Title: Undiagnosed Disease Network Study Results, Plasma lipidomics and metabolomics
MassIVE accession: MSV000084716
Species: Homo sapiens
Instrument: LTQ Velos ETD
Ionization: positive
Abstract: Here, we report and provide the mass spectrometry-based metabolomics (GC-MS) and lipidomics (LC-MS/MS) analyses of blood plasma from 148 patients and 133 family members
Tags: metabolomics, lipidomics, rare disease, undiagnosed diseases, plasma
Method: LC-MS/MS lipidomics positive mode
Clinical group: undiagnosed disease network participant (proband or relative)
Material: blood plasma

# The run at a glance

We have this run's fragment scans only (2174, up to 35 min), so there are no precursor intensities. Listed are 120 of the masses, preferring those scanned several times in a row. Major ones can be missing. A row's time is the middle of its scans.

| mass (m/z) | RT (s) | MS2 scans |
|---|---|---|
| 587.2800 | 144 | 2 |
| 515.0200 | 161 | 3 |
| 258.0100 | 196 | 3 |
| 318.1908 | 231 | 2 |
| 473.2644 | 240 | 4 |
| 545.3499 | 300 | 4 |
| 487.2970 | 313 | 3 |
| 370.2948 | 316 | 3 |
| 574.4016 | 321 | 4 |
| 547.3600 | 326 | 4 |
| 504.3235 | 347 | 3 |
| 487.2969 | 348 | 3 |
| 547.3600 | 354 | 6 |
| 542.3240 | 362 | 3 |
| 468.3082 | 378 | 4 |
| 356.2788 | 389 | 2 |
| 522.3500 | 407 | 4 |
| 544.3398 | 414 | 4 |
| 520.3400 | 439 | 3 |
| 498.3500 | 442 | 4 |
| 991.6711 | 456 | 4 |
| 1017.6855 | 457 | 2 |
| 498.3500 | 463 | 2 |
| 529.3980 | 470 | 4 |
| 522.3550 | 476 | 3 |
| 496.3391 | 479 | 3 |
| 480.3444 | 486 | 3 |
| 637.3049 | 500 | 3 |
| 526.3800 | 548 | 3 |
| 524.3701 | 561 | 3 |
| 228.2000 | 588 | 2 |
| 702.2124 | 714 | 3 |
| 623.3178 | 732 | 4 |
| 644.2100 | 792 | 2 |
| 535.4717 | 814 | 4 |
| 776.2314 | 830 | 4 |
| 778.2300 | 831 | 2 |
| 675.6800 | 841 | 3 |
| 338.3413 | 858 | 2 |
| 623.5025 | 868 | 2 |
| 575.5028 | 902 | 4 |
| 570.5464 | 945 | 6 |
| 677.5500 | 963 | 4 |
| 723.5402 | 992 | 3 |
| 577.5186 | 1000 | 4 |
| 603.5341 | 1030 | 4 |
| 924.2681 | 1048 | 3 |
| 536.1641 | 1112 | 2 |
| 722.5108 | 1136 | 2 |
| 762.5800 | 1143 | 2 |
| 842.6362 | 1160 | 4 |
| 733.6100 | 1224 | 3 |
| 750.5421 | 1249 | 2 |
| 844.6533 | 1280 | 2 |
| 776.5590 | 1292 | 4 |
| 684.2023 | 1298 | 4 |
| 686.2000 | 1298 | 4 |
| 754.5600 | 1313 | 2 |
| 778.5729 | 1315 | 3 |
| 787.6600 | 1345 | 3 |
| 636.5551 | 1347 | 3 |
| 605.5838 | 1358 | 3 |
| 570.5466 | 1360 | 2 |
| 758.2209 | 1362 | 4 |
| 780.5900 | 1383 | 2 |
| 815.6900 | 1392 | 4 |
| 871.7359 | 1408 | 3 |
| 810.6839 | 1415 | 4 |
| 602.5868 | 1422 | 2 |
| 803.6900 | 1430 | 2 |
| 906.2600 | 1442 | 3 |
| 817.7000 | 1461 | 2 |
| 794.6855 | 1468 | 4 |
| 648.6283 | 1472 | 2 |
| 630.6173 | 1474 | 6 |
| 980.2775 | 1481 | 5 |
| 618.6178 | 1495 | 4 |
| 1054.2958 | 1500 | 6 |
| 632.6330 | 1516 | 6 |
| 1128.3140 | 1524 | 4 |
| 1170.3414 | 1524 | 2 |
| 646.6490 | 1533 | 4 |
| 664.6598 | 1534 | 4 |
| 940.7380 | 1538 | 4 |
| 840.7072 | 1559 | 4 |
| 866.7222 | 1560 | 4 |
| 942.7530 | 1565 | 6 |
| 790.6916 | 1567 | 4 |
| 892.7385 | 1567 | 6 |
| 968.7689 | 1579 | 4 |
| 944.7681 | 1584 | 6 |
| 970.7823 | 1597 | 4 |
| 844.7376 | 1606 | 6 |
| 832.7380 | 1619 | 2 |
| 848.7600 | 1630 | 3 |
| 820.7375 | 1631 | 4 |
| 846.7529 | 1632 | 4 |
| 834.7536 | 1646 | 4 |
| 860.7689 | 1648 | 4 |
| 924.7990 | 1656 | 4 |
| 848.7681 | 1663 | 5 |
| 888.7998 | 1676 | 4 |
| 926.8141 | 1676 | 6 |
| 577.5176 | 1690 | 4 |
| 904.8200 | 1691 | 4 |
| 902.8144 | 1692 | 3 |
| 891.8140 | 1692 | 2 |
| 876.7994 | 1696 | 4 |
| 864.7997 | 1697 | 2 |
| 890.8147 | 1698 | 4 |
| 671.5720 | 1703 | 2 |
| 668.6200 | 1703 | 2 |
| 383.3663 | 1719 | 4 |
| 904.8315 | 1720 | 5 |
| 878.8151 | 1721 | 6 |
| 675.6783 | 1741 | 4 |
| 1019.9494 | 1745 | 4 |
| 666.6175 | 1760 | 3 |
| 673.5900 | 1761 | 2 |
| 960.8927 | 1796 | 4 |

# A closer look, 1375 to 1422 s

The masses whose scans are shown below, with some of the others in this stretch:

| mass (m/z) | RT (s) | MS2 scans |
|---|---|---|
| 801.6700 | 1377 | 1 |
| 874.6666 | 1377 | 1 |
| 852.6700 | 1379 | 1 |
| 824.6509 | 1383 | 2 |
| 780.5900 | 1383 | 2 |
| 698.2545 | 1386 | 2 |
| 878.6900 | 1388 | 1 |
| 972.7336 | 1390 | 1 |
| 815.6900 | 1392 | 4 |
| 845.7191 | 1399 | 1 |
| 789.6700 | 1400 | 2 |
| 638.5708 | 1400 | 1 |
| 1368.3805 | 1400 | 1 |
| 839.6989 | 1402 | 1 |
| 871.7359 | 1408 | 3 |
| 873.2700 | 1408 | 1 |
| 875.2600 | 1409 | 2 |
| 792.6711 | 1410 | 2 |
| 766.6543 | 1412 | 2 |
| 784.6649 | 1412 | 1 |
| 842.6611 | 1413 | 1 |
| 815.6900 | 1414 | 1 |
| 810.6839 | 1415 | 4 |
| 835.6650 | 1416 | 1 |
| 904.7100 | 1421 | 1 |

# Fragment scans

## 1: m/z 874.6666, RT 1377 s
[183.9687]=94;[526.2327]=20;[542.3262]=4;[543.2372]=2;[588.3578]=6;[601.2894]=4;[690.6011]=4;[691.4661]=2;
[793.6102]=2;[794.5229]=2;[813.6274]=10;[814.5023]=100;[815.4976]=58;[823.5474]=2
Tentative composition C52H93NO7P+. A better scan would help confirm this. Some main peaks are unassigned, so the spectrum may be mixed.

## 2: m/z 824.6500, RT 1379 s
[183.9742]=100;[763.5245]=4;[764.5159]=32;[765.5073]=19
Tentative composition C48H91NO7P+. A better scan would help confirm this. Some main peaks are unassigned, so the spectrum may be mixed.

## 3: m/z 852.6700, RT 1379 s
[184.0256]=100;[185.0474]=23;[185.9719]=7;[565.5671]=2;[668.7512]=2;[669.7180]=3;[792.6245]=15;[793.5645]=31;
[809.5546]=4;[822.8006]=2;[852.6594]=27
Tentative composition C50H93NO7P+. What was isolated is the M+2 isotope of that ion.

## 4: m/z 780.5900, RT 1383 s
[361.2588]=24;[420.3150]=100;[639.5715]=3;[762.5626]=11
A weak lead: PE 40:3, C45H84NO8P, [M+H-H2O]+. A better scan would help confirm this.

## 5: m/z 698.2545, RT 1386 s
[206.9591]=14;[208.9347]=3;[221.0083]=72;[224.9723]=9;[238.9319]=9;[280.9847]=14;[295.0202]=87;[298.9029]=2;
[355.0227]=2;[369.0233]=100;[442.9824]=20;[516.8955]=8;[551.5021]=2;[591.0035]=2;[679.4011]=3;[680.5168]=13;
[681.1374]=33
Likely siloxane background ion. A better scan would help confirm this.

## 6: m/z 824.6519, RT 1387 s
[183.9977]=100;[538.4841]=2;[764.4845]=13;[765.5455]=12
Tentative composition C48H91NO7P+. A better scan would help confirm this. Some main peaks are unassigned, so the spectrum may be mixed.

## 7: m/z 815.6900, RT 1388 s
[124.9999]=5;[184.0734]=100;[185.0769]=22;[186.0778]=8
Likely the lipid SM 42:2;O2 (C47H93N2O6P, [M+H]+). What was isolated is the M+2 isotope of that ion.

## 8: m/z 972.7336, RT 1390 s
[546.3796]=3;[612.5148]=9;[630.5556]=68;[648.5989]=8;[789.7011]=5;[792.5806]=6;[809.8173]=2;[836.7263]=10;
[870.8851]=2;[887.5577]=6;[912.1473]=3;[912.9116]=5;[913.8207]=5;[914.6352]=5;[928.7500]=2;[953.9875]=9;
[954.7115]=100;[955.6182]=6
Tentative composition C54H102NO13+. A better scan would help confirm this.

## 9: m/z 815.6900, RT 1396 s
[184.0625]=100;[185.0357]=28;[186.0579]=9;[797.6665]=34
A weak lead: SM 42:2;O2, C47H93N2O6P, [M+H]+. What was isolated is the M+2 isotope of that ion.

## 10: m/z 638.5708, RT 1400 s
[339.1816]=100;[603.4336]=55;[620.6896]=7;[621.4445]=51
Tentative composition C39H76NO5+. A better scan would help confirm this. Some main peaks are unassigned, so the spectrum may be mixed.

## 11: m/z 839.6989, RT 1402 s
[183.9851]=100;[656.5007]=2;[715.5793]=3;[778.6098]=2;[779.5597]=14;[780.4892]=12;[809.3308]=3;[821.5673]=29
Ion formula C49H96N2O6P+; adduct and structure open. A better scan would help confirm this. Some main peaks are unassigned, so the spectrum may be mixed.

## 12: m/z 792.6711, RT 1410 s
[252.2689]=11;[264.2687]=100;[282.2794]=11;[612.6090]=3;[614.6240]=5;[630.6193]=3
Likely the lipid HexCer 42:2;O2 (C48H91NO8, [M+H-H2O]+).

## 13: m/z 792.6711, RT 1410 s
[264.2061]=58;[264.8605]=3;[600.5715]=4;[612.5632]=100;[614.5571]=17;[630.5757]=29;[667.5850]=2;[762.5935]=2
Ion C48H90NO7+, likely [M+H-H2O]+ of C48H91NO8; structure open. A better scan would help confirm this.

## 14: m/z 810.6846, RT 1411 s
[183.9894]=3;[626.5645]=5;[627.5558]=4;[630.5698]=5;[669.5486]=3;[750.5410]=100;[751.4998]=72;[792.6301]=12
Tentative composition C48H92NO8+. A better scan would help confirm this. Some main peaks are unassigned, so the spectrum may be mixed.

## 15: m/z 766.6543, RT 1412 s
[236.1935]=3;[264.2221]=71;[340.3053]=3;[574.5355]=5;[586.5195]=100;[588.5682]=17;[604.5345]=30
Tentative composition C46H88NO7+. A better scan would help confirm this.

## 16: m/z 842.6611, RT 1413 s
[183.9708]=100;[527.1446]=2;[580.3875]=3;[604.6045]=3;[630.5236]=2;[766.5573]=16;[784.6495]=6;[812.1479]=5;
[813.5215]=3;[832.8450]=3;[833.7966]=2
Tentative composition C48H93NO8P+. A better scan would help confirm this. Some main peaks are unassigned, so the spectrum may be mixed.

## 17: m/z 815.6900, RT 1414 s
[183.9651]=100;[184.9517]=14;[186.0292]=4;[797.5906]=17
Tentative composition C47H94N2O6P+. What was isolated is the M+2 isotope of that ion.

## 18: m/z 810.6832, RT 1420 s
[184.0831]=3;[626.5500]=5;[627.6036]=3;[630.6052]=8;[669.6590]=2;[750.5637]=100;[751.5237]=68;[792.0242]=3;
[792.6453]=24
Tentative composition C48H92NO8+. A better scan would help confirm this. Some main peaks are unassigned, so the spectrum may be mixed.

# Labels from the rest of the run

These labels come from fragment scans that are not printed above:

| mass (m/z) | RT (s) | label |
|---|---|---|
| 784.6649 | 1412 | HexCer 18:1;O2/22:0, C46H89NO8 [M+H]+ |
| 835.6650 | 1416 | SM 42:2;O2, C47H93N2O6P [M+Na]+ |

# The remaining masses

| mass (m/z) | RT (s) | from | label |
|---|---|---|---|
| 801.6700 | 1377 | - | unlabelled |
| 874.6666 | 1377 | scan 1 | tentatively C52H93NO7P+ (the spectrum may be mixed) |
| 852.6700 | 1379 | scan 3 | perhaps an isotope peak of C50H93NO7P+ |
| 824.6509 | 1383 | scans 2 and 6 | tentatively C48H91NO7P+ (the spectrum may be mixed) |
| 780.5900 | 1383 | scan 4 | tentatively PE 40:3, C45H84NO8P [M+H-H2O]+ |
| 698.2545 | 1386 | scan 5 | probably a siloxane background ion |
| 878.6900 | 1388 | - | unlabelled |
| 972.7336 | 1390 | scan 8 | tentatively C54H102NO13+ |
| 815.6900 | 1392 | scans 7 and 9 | perhaps an isotope peak of C47H94N2O6P+ |
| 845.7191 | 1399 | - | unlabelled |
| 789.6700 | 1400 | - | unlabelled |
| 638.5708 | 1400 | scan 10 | tentatively C39H76NO5+ (the spectrum may be mixed) |
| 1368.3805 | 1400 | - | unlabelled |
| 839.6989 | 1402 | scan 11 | probably C49H96N2O6P+ (the spectrum may be mixed) |
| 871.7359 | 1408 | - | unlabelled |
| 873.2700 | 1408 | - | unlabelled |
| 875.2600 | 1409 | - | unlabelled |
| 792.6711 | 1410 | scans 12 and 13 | likely HexCer 42:2;O2, C48H91NO8 [M+H-H2O]+ |
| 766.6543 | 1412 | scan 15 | tentatively C46H88NO7+ |
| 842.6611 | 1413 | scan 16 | tentatively C48H93NO8P+ (the spectrum may be mixed) |
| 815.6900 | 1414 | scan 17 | perhaps an isotope peak of C47H94N2O6P+ |
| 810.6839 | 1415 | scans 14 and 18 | tentatively C48H92NO8+ (the spectrum may be mixed) |
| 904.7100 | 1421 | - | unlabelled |